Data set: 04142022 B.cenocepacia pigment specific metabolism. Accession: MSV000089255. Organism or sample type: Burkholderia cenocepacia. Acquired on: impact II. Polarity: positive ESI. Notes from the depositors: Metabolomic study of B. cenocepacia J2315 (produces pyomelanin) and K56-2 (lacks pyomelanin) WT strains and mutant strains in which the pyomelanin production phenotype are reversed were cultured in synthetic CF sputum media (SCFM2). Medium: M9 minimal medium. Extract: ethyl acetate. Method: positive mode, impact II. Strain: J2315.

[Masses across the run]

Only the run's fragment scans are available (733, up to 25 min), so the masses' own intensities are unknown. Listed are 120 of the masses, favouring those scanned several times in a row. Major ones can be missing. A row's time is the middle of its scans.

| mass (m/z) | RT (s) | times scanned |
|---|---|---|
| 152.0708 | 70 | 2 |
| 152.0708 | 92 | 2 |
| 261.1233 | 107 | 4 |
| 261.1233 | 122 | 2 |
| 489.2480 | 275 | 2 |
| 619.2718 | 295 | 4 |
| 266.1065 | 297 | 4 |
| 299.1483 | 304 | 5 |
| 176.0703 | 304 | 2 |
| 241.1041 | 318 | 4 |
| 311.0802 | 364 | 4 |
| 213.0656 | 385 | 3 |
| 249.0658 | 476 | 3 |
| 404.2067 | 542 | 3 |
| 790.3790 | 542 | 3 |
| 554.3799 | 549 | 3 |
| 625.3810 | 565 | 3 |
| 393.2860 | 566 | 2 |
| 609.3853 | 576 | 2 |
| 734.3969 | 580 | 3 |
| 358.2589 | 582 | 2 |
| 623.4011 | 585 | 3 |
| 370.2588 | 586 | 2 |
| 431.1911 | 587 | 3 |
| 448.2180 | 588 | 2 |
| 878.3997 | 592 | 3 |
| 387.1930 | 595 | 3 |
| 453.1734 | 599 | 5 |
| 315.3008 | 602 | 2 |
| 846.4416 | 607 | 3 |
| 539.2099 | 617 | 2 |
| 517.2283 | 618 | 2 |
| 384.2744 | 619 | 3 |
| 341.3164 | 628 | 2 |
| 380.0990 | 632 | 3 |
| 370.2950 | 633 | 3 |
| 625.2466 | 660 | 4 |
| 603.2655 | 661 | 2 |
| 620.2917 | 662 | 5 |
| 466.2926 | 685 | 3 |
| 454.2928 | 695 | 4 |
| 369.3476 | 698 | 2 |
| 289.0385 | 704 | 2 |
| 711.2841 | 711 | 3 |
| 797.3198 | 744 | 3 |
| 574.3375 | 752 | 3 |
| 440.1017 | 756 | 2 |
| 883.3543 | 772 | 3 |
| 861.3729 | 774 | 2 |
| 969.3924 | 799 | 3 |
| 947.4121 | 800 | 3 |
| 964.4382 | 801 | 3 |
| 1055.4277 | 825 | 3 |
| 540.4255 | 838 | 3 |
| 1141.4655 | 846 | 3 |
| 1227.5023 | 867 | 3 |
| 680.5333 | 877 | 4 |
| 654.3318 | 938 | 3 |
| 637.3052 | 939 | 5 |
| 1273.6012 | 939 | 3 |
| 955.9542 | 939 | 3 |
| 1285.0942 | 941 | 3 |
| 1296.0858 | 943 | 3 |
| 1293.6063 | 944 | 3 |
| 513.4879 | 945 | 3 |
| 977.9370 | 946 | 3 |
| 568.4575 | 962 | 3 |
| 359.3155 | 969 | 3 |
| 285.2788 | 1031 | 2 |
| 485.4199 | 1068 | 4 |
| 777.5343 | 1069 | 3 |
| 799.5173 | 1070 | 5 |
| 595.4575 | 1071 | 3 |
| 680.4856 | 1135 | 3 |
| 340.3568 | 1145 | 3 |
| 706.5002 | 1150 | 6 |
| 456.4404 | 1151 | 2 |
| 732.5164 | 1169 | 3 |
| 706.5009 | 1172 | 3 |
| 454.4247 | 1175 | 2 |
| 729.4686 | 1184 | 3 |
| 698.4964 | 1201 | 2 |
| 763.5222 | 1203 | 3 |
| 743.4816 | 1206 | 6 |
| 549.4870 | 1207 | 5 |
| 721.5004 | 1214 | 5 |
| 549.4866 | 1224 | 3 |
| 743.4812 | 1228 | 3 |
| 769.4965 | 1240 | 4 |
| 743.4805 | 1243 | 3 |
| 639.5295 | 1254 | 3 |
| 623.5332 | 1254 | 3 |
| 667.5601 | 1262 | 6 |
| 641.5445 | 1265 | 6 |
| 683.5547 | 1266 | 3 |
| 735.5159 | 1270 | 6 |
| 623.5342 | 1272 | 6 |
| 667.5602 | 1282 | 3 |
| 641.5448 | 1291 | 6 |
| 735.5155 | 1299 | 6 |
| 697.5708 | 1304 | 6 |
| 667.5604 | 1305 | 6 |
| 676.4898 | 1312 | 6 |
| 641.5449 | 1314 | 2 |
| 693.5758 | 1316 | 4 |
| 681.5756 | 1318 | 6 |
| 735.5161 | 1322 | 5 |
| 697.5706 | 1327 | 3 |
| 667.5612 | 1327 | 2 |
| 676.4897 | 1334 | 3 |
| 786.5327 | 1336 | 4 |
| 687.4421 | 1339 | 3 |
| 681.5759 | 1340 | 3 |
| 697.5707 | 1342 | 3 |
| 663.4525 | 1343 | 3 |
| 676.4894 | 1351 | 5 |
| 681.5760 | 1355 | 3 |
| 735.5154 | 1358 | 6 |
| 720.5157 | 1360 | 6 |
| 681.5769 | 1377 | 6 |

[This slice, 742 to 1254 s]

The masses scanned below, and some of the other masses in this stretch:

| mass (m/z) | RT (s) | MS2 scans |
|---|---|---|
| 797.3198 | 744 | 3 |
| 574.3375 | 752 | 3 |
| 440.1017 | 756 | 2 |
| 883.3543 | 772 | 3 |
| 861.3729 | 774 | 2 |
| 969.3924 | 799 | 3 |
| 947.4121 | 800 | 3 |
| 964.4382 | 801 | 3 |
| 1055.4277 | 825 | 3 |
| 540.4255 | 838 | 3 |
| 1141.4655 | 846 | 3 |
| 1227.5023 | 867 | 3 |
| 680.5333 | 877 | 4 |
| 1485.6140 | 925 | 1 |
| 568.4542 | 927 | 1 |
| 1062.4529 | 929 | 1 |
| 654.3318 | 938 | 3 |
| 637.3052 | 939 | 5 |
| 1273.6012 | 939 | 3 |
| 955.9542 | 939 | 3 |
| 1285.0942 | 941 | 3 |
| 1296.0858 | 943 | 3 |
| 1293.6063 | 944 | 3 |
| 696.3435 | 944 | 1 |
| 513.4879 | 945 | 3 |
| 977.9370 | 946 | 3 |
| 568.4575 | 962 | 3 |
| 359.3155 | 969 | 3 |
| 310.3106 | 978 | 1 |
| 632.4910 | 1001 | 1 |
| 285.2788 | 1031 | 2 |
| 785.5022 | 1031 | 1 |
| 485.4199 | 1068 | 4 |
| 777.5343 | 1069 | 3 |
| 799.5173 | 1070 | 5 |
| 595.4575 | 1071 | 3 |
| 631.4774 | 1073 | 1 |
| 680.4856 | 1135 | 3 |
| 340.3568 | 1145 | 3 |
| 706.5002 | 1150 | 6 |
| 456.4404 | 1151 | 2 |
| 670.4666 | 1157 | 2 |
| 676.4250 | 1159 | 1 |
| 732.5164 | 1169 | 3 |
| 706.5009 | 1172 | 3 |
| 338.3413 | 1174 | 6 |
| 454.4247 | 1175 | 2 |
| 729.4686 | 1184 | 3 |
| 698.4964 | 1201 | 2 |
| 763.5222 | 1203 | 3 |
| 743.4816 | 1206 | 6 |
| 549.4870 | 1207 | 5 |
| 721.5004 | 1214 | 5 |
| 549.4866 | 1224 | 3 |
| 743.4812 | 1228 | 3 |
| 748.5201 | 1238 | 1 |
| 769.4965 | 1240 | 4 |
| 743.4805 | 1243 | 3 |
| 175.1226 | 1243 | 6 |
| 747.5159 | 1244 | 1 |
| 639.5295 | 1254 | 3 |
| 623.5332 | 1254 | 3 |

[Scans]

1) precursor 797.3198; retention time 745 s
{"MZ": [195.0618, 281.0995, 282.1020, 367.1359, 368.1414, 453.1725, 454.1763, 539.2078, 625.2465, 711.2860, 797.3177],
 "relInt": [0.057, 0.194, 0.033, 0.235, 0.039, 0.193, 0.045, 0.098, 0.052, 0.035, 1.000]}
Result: Ion C36H54NaO18+, likely [M+Na]+ of C36H54O18; structure open. Confidence 0.90. Likely class: Carboxylic acids and derivatives.
Possible structures for C36H54O18 [M+Na]+ (probability):
CC1CC(=O)OC(C)CC(=O)OC(C)CC(=O)OC(C)CC(=O)OC(C)CC(=O)OC(C)CC(=O)OC(C)CC(=O)OC(C)CC(=O)OC(C)CC(=O)O1 (in silico), p=0.18
not listed, p=0.82
Peak formulas, by exact mass:
281.0995 = C12H18NaO6+
367.1359 = C16H24NaO8+
453.1725 = C20H30NaO10+
625.2465 = C28H42NaO14+
797.3177 = C36H54NaO18+ precursor

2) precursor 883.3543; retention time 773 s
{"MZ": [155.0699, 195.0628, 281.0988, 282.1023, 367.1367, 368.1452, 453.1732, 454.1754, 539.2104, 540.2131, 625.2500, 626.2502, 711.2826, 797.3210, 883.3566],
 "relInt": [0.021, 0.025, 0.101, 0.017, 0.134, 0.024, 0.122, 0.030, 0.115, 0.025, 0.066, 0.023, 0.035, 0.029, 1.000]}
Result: Best ion formula, uncertain: C40H60NaO20+. Confidence 0.89.
Peak formulas, by exact mass:
155.0699 = C8H11O3+
195.0628 = C8H12NaO4+
367.1367 = C16H24NaO8+
368.1452 = C16H25NaO8+•
453.1732 = C20H30NaO10+
539.2104 = C24H36NaO12+
711.2826 = C32H48NaO16+
797.3210 = C36H54NaO18+ (C4H6O2 lost)
883.3566 = C40H60NaO20+ precursor

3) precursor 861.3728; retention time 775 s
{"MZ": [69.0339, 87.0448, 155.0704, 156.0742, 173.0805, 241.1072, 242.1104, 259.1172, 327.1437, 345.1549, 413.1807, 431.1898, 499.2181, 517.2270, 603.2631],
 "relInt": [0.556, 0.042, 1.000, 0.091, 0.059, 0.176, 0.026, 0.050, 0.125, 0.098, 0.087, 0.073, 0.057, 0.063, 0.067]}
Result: Best ion formula, uncertain: C40H61O20+. Confidence 0.60.
Possible structures (probability):
CC(O)CC(=O)OC(C)CC(=O)OC(C)CC(=O)OC(C)CC(=O)OC(C)CC(=O)OC(C)CC(=O)OC(C)CC(=O)OC(C)CC(=O)OC(C)CC(=O)OC(C)CC(=O)O as [M+H-H2O]+, p=0.10
CC1CC(=O)OC(C)CC(=O)OC(C)CC(=O)OC(C)CC(=O)OC(C)CC(=O)OC(C)CC(=O)OC(C)CC(=O)OC(C)CC(=O)OC(C)CC(=O)OC(C)CC(=O)O1 as [M+H]+ (in silico), p=0.09
not listed, p=0.81
Peak formulas, by exact mass:
69.0339 = C4H5O+
87.0448 = C4H7O2+
155.0704 = C8H11O3+
173.0805 = C8H13O4+
241.1072 = C12H17O5+
259.1172 = C12H19O6+
327.1437 = C16H23O7+
345.1549 = C16H25O8+
413.1807 = C20H29O9+
499.2181 = C24H35O11+
517.2270 = C24H37O12+

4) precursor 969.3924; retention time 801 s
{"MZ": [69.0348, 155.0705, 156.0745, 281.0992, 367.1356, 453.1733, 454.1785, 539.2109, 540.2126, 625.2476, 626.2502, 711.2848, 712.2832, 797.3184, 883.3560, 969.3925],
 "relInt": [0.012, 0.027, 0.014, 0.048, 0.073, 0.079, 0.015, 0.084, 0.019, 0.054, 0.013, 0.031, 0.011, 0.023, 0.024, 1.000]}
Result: Ion C44H66NaO22+, likely [M+Na]+ of C44H66O22; structure open. Confidence 0.83.
Possible structures for C44H66O22 [M+Na]+ (probability):
CC1CC(=O)OC(C)CC(=O)OC(C)CC(=O)OC(C)CC(=O)OC(C)CC(=O)OC(C)CC(=O)OC(C)CC(=O)OC(C)CC(=O)OC(C)CC(=O)OC(C)CC(=O)OC(C)CC(=O)O1 (in silico), p=0.18
not listed, p=0.82
Peak formulas, by exact mass:
155.0705 = C8H11O3+
281.0992 = C12H18NaO6+
453.1733 = C20H30NaO10+
539.2109 = C24H36NaO12+
625.2476 = C28H42NaO14+
712.2832 = C30H48O19+•
883.3560 = C40H60NaO20+ (C4H6O2 lost)
969.3925 = C44H66NaO22+ precursor

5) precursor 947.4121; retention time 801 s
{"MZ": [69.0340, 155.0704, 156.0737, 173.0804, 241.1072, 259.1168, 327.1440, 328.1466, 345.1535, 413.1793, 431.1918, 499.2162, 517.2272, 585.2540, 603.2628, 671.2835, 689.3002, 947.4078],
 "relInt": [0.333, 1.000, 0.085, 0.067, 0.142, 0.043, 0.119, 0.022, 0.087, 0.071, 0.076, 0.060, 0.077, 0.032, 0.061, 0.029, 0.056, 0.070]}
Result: Appears at about the same time as scan 4, and the two masses fit one molecule, C44H66O22, as [M+Na]+ there and [M+H]+ here. So this ion is probably C44H67O22+.
Peak formulas, by exact mass:
69.0340 = C4H5O+
155.0704 = C8H11O3+
173.0804 = C8H13O4+
241.1072 = C12H17O5+
327.1440 = C16H23O7+
431.1918 = C20H31O10+
517.2272 = C24H37O12+
689.3002 = C32H49O16+
947.4078 = C44H67O22+ precursor

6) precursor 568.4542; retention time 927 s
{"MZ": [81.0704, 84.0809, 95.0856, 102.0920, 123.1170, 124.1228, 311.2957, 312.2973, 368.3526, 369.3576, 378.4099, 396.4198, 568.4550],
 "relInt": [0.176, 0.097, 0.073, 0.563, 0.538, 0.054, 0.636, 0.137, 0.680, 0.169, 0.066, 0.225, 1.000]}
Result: Formula candidates: C33H62NO6+, score 0.31; C31H63NNaO6+, score 0.12. Fragments with one fitting formula: 123.1170 C9H15+, 102.0920 C5H12NO+, 95.0856 C7H11+, 84.0809 C5H10N+, 81.0704 C6H9+.

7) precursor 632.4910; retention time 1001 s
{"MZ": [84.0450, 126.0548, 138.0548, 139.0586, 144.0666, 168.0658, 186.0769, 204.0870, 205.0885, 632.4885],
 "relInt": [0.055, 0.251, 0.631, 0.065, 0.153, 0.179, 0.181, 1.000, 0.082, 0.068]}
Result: Formula candidates: C35H70NO6S+, score 0.87. If C35H70NO6S+: assigned ions: 204.0870 C8H14NO5+, 186.0769 C8H12NO4+, 168.0658 C8H10NO3+.

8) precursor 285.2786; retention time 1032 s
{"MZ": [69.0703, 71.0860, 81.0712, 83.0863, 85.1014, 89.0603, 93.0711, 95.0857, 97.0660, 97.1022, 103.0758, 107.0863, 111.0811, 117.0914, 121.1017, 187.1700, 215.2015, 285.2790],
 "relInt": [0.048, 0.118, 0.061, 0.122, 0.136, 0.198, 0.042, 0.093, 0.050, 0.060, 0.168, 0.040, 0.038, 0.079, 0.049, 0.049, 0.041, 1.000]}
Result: Tentatively stearic acid, CCCCCCCCCCCCCCCCCC(=O)O or a related isomer (C18H36O2, [M+H]+). Confidence 0.55.
Peak formulas, by exact mass:
69.0703 = C5H9+
71.0860 = C5H11+
83.0863 = C6H11+
85.1014 = C6H13+
93.0711 = C7H9+
95.0857 = C7H11+
97.0660 = C6H9O+
97.1022 = C7H13+
103.0758 = C5H11O2+
107.0863 = C8H11+
111.0811 = C7H11O+
117.0914 = C6H13O2+
121.1017 = C9H13+
187.1700 = C11H23O2+ (C7H14 lost)
215.2015 = C13H27O2+ (C5H10 lost)
285.2790 = C18H37O2+ precursor

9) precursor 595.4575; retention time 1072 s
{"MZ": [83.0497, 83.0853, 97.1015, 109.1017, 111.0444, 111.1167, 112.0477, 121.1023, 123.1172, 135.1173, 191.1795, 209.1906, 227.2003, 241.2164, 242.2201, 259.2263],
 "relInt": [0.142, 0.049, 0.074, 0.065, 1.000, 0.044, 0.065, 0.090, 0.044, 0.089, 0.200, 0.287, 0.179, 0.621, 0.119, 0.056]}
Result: Formula candidates: C35H63O7+, score 0.62. If right, neutral C35H62O7, [M+H]+. If C35H63O7+: assigned product ions: 259.2263 C15H31O3+, 241.2164 C15H29O2+, 227.2003 C14H27O2+, 209.1906 C14H25O+, 191.1795 C14H23+, 135.1173 C10H15+, 123.1172 C9H15+, 121.1023 C9H13+, 111.1167 C8H15+, 111.0444 C6H7O2+, 109.1017 C8H13+, 97.1015 C7H13+, 83.0853 C6H11+, 83.0497 C5H7O+.

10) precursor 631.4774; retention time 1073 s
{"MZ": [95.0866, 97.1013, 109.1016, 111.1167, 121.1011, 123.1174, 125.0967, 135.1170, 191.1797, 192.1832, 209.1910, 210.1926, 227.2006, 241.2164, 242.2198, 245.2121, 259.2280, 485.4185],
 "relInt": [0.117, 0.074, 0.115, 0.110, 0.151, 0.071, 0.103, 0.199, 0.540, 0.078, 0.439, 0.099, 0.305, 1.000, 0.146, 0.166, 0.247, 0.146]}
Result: Formula candidates: C35H67O9+, score 0.71. If right, neutral C35H66O9, [M+H]+. If C35H67O9+: assigned product ions: 259.2280 C15H31O3+, 245.2121 C14H29O3+, 241.2164 C15H29O2+, 227.2006 C14H27O2+, 209.1910 C14H25O+, 191.1797 C14H23+, 135.1170 C10H15+, 125.0967 C8H13O+, 123.1174 C9H15+, 121.1011 C9H13+, 111.1167 C8H15+, 109.1016 C8H13+, 97.1013 C7H13+, 95.0866 C7H11+.

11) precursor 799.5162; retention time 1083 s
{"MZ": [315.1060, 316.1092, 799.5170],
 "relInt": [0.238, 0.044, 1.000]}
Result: Ion C41H76NaO13+, likely [M+Na]+ of C41H76O13; structure open. Another ion of the same compound would help confirm this. Confidence 0.80.
Peak formulas, by exact mass:
315.1060 = C12H20NaO8+
799.5170 = C41H76NaO13+ precursor

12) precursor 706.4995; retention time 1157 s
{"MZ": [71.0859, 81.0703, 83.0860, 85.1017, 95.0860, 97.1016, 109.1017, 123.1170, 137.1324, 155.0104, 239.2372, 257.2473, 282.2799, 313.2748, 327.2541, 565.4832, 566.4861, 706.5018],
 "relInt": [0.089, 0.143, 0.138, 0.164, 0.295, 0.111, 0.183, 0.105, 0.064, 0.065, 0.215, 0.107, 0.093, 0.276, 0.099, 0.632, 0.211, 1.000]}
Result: Tentatively CCCCCCCCCCCCCCCC(=O)NCCOP(=O)(O)OCC(COC(=O)CCCCC)OC(=O)CCCCCCCCC or a related isomer (C37H72NO9P, [M+H]+). Confidence 0.52.
Peak formulas, by exact mass:
71.0859 = C5H11+
81.0703 = C6H9+
83.0860 = C6H11+
85.1017 = C6H13+
95.0860 = C7H11+
97.1016 = C7H13+
109.1017 = C8H13+
123.1170 = C9H15+
137.1324 = C10H17+
155.0104 = C3H8O5P+
239.2372 = C16H31O+
257.2473 = C16H33O2+
282.2799 = C18H36NO+
313.2748 = C19H37O3+
327.2541 = C19H35O4+
565.4832 = C35H65O5+
706.5018 = C37H73NO9P+ precursor

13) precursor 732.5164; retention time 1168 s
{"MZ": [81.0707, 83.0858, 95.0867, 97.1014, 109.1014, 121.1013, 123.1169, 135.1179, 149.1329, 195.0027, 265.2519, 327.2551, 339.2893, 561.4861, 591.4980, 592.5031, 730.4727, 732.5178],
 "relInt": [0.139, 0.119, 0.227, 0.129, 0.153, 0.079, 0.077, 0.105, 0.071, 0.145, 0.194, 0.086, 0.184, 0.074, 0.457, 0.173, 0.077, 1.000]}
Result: Ion C39H75NO9P+, likely [M+H]+ of C39H74NO9P; structure open. Confidence 0.92. Likely class: Glycerophospholipids.
Peak formulas, by exact mass:
81.0707 = C6H9+
83.0858 = C6H11+
95.0867 = C7H11+
97.1014 = C7H13+
109.1014 = C8H13+
121.1013 = C9H13+
123.1169 = C9H15+
135.1179 = C10H15+
149.1329 = C11H17+
327.2551 = C19H35O4+
339.2893 = C21H39O3+
591.4980 = C37H67O5+
732.5178 = C39H75NO9P+ precursor

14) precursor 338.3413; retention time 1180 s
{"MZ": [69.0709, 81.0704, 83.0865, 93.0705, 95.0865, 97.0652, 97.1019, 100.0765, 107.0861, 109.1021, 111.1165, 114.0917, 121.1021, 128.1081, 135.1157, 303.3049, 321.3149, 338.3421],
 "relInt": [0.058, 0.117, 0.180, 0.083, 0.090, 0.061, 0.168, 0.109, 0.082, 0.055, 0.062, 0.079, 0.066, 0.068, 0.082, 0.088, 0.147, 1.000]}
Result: Ion C22H44NO+, likely [M+H]+ of C22H43NO; structure open. Confidence 0.94.
Peak formulas, by exact mass:
69.0709 = C5H9+
81.0704 = C6H9+
83.0865 = C6H11+
93.0705 = C7H9+
95.0865 = C7H11+
97.0652 = C6H9O+
97.1019 = C7H13+
100.0765 = C5H10NO+
107.0861 = C8H11+
109.1021 = C8H13+
111.1165 = C8H15+
114.0917 = C6H12NO+
121.1021 = C9H13+
128.1081 = C7H14NO+
303.3049 = C22H39+ (H2O + NH3 lost)
321.3149 = C22H41O+ (NH3 lost)
338.3421 = C22H44NO+ precursor

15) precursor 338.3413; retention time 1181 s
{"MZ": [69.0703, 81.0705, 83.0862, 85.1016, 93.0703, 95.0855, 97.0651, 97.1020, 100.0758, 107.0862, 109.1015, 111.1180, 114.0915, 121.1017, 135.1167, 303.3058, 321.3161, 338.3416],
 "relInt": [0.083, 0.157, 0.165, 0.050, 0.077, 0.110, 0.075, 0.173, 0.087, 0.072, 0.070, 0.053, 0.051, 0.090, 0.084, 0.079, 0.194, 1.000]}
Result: Ion C22H44NO+, likely [M+H]+ of C22H43NO; structure open. Confidence 0.94.
Peak formulas, by exact mass:
69.0703 = C5H9+
81.0705 = C6H9+
83.0862 = C6H11+
85.1016 = C6H13+
93.0703 = C7H9+
95.0855 = C7H11+
97.0651 = C6H9O+
97.1020 = C7H13+
100.0758 = C5H10NO+
107.0862 = C8H11+
109.1015 = C8H13+
111.1180 = C8H15+
114.0915 = C6H12NO+
121.1017 = C9H13+
135.1167 = C10H15+
303.3058 = C22H39+ (H2O + NH3 lost)
321.3161 = C22H41O+ (NH3 lost)
338.3416 = C22H44NO+ precursor

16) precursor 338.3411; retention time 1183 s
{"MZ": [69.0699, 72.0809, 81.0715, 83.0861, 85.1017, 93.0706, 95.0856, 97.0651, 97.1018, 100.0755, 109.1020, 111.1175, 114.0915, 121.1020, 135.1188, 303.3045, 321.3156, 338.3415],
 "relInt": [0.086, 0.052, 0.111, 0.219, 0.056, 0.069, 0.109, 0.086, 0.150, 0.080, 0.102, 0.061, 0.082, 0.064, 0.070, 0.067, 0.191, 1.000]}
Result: Ion C22H44NO+, likely [M+H]+ of C22H43NO; structure open. Confidence 0.93.
Peak formulas, by exact mass:
69.0699 = C5H9+
72.0809 = C4H10N+
83.0861 = C6H11+
85.1017 = C6H13+
93.0706 = C7H9+
95.0856 = C7H11+
97.0651 = C6H9O+
97.1018 = C7H13+
100.0755 = C5H10NO+
109.1020 = C8H13+
111.1175 = C8H15+
114.0915 = C6H12NO+
121.1020 = C9H13+
303.3045 = C22H39+ (H2O + NH3 lost)
321.3156 = C22H41O+ (NH3 lost)
338.3415 = C22H44NO+ precursor

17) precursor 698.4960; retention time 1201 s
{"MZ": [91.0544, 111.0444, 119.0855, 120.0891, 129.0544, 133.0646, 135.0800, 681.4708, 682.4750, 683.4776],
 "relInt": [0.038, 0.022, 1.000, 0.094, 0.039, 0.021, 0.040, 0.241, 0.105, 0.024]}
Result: Ion C42H68NO7+, likely [M+NH4]+ of C42H64O7; structure open. Confidence 0.72.
Possible structures for C42H64O7 [M+NH4]+ (probability):
CCCCCCCCCCCCCCCCCC(=O)OCC(O)C1OC(c2ccc(C)c(C)c2)OC2COC(c3ccc(C)c(C)c3)OC21, p=0.33
not listed, p=0.67
Peak formulas, by exact mass:
119.0855 = C9H11+

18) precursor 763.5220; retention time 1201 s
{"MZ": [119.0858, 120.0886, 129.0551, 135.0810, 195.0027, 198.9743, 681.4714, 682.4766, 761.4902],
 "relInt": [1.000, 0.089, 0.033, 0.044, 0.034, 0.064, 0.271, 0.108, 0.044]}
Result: Best ion formula, uncertain: C42H77NaO8P+. Another ion of the same compound would help confirm this. Confidence 0.61.
Peak formulas, by exact mass:
119.0858 = C9H11+
135.0810 = C9H11O+

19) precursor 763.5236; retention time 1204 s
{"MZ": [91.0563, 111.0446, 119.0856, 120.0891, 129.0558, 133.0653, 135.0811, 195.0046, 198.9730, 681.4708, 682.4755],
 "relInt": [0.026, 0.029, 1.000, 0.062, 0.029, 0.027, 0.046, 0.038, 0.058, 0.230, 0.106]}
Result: Best ion formula, uncertain: C42H77NaO8P+. Another ion of the same compound would help confirm this. Confidence 0.65.
Peak formulas, by exact mass:
119.0856 = C9H11+
135.0811 = C9H11O+

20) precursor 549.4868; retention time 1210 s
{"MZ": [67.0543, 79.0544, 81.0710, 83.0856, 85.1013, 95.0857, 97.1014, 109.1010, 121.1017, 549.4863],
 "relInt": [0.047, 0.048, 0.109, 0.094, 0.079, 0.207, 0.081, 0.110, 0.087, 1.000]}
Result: Ion C35H65O4+, likely [M+H-H2O]+ of C35H66O5; structure open. Confidence 0.89.
Peak formulas, by exact mass:
67.0543 = C5H7+
79.0544 = C6H7+
81.0710 = C6H9+
83.0856 = C6H11+
85.1013 = C6H13+
95.0857 = C7H11+
97.1014 = C7H13+
109.1010 = C8H13+
121.1017 = C9H13+
549.4863 = C35H65O4+ precursor

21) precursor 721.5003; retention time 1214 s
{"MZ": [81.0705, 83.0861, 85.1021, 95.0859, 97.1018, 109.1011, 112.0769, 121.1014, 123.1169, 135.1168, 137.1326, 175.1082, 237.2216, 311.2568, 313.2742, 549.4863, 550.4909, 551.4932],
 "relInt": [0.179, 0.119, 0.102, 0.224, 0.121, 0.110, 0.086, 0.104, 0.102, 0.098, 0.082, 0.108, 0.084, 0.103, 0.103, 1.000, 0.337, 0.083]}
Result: The ion is C38H74O10P+. Confidence 0.97.
Peak formulas, by exact mass:
81.0705 = C6H9+
83.0861 = C6H11+
85.1021 = C6H13+
95.0859 = C7H11+
97.1018 = C7H13+
109.1011 = C8H13+
121.1014 = C9H13+
123.1169 = C9H15+
135.1168 = C10H15+
137.1326 = C10H17+
237.2216 = C16H29O+
313.2742 = C19H37O3+

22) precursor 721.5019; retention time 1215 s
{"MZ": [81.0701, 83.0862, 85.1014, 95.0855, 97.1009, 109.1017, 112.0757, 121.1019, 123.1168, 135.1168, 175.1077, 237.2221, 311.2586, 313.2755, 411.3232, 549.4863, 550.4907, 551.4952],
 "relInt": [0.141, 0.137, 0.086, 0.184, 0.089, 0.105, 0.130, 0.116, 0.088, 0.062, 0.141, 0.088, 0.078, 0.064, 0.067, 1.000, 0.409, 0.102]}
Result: The ion is C38H74O10P+.

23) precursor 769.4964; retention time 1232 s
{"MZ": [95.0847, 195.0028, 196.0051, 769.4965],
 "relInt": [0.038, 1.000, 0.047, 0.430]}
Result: Ion C40H75NaO10P+, likely [M+Na]+ of C40H75O10P; structure open. Confidence 0.87.
Peak formulas, by exact mass:
195.0028 = C3H9NaO6P+
769.4965 = C40H75NaO10P+ precursor

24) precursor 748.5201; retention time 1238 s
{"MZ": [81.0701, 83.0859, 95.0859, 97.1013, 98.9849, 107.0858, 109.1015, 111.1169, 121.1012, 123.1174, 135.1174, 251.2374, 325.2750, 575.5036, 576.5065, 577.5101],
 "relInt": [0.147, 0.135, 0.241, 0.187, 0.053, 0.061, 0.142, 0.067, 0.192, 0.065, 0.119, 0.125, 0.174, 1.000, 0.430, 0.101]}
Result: Fragments with one fitting formula: 135.1174 C10H15+, 123.1174 C9H15+, 121.1012 C9H13+, 111.1169 C8H15+, 109.1015 C8H13+, 107.0858 C8H11+, 97.1013 C7H13+, 95.0859 C7H11+, 83.0859 C6H11+, 81.0701 C6H9+.

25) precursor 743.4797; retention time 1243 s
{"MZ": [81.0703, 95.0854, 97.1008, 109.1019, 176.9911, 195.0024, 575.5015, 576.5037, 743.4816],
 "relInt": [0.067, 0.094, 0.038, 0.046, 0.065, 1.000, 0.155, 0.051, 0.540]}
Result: The ion is C38H73NaO10P+.

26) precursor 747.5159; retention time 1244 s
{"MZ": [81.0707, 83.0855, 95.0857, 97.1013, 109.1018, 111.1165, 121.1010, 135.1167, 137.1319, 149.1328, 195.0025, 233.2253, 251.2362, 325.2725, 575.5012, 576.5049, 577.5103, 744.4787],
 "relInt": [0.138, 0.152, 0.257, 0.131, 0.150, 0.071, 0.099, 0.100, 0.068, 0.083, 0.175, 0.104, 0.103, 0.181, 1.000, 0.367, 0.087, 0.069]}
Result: This mass peaks at the same time as that of scan 23, and the two masses fit one molecule, C40H75O10P, as [M+Na]+ there and [M+H]+ here. So this ion is probably C40H76O10P+.

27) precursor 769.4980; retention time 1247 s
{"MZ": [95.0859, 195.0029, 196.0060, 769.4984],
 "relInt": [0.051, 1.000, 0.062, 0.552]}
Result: Ion C40H75NaO10P+, likely [M+Na]+ of C40H75O10P; structure open. Confidence 0.87.
Peak formulas, by exact mass:
95.0859 = C7H11+
195.0029 = C3H9NaO6P+
769.4984 = C40H75NaO10P+ precursor

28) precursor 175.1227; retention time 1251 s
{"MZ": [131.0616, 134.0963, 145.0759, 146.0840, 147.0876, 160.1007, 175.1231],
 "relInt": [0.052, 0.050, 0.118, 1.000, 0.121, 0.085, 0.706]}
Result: Ion C11H15N2+, likely [M+H]+ of C11H14N2; structure open. Confidence 0.89.
Possible structures (probability):
6-methyl-2-propyl-1H-benzimidazole, CCCc1nc2ccc(C)cc2[nH]1 as [M+H]+, p=0.18
1-ethyl-2,3-dimethylbenzimidazol-3-ium, CCn1c(C)[n+](C)c2ccccc21 as [M]+, p=0.03
not listed, p=0.79
Peak formulas, by exact mass:
131.0616 = C8H7N2+ (C3H8 lost)
134.0963 = C9H12N+ (C2H3N lost)
145.0759 = C9H9N2+ (C2H6 lost)
146.0840 = C9H10N2+•
175.1231 = C11H15N2+ precursor

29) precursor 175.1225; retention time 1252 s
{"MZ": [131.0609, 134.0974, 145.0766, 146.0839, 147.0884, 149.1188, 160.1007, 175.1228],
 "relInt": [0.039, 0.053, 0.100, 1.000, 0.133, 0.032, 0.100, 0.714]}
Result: Ion C11H15N2+, likely [M+H]+ of C11H14N2; structure open. Confidence 0.89.
Possible structures (probability):
6-methyl-2-propyl-1H-benzimidazole, CCCc1nc2ccc(C)cc2[nH]1 as [M+H]+, p=0.18
1-ethyl-2,3-dimethylbenzimidazol-3-ium, CCn1c(C)[n+](C)c2ccccc21 as [M]+, p=0.03
not listed, p=0.79
Peak formulas, by exact mass:
134.0974 = C9H12N+ (C2H3N lost)
145.0766 = C9H9N2+ (C2H6 lost)
146.0839 = C9H10N2+•
175.1228 = C11H15N2+ precursor

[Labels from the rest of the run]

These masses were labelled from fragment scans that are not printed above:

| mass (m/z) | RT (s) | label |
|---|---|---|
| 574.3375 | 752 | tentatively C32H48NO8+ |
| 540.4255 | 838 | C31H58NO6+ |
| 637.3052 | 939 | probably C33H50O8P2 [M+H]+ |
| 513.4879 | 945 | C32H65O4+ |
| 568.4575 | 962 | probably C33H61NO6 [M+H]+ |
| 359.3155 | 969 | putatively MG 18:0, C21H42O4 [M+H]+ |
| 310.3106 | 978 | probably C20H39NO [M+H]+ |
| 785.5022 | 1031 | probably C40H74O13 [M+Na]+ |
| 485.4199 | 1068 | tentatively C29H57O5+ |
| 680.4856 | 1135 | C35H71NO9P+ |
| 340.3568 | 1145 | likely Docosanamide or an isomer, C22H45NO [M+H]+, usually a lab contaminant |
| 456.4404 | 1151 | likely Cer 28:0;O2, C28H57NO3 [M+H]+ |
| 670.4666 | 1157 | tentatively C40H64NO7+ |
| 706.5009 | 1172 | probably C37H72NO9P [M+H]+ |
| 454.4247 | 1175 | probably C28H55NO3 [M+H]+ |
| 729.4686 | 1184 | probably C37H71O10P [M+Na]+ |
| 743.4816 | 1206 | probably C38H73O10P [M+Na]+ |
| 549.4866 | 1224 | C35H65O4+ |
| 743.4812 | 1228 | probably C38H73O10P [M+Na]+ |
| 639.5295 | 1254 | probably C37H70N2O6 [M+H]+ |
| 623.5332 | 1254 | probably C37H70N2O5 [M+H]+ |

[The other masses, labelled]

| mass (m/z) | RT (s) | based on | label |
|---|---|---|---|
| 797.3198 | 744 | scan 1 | probably C36H54O18 [M+Na]+ |
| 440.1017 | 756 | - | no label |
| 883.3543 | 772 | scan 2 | tentatively C40H60NaO20+ |
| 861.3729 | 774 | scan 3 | tentatively C40H61O20+ |
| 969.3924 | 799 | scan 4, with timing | probably [M+Na]+ of the molecule that gives 947.4121 (C44H66O22) |
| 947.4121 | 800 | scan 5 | probably C44H66O22 [M+H]+ |
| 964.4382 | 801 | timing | probably [M+NH4]+ of the molecule that gives 947.4121 (C44H66O22) |
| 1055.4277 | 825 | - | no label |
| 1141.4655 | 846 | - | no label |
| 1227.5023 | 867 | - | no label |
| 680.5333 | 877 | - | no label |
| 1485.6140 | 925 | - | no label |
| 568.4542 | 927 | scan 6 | no label |
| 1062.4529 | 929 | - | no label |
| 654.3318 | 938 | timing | probably [M+NH4]+ of the molecule that gives 637.3052 (C33H50O8P2) |
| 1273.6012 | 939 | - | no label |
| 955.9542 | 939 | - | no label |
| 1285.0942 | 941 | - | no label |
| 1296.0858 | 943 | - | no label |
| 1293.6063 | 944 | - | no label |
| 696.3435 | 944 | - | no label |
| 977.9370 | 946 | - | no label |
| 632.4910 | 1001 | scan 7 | no label |
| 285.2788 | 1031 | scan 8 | tentatively stearic acid or an isomer, C18H36O2 [M+H]+ |
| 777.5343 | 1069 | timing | probably [M+H]+ of the molecule that gives 799.5173 (C41H76O13) |
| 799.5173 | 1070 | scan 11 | probably C41H76O13 [M+Na]+ |
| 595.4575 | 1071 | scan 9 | no label |
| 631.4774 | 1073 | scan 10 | no label |
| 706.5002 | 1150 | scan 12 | tentatively CCCCCCCCCCCCCCCC(=O)NCCOP(=O)(O)OCC(COC(=O)CCCCC)OC(=O)CCCCCCCCC or an isomer, C37H72NO9P [M+H]+ |
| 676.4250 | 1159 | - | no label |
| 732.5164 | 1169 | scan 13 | probably C39H74NO9P [M+H]+ |
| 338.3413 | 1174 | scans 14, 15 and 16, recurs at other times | probably C22H43NO [M+H]+ (perhaps background, or a peak's tail) |
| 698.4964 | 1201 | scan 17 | probably C42H64O7 [M+NH4]+ |
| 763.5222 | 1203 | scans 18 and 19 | tentatively C42H77NaO8P+ |
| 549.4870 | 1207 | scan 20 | probably C35H66O5 [M+H-H2O]+ |
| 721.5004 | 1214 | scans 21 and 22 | C38H74O10P+ |
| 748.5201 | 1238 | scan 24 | no label |
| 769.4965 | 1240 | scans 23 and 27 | probably C40H75O10P [M+Na]+ |
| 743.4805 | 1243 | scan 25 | probably C38H73NaO10P+ |
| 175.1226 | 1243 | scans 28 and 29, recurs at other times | probably C11H14N2 [M+H]+ (perhaps background, or a peak's tail) |
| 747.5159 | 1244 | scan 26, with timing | probably [M+H]+ of the molecule that gives 769.4965 (C40H75O10P) |

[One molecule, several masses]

- At 800 s, 3 masses probably come from one molecule, C44H66O22: 947.4121 [M+H]+, 969.3924 [M+Na]+ and 964.4382 [M+NH4]+.
- At 939 s, 2 masses probably come from one molecule, C33H50O8P2: 637.3052 [M+H]+ and 654.3318 [M+NH4]+.
- At 1070 s, 2 masses probably come from one molecule, C41H76O13: 799.5173 [M+Na]+ and 777.5343 [M+H]+.
- At 1240 s, 2 masses probably come from one molecule, C40H75O10P: 769.4965 [M+Na]+ and 747.5159 [M+H]+.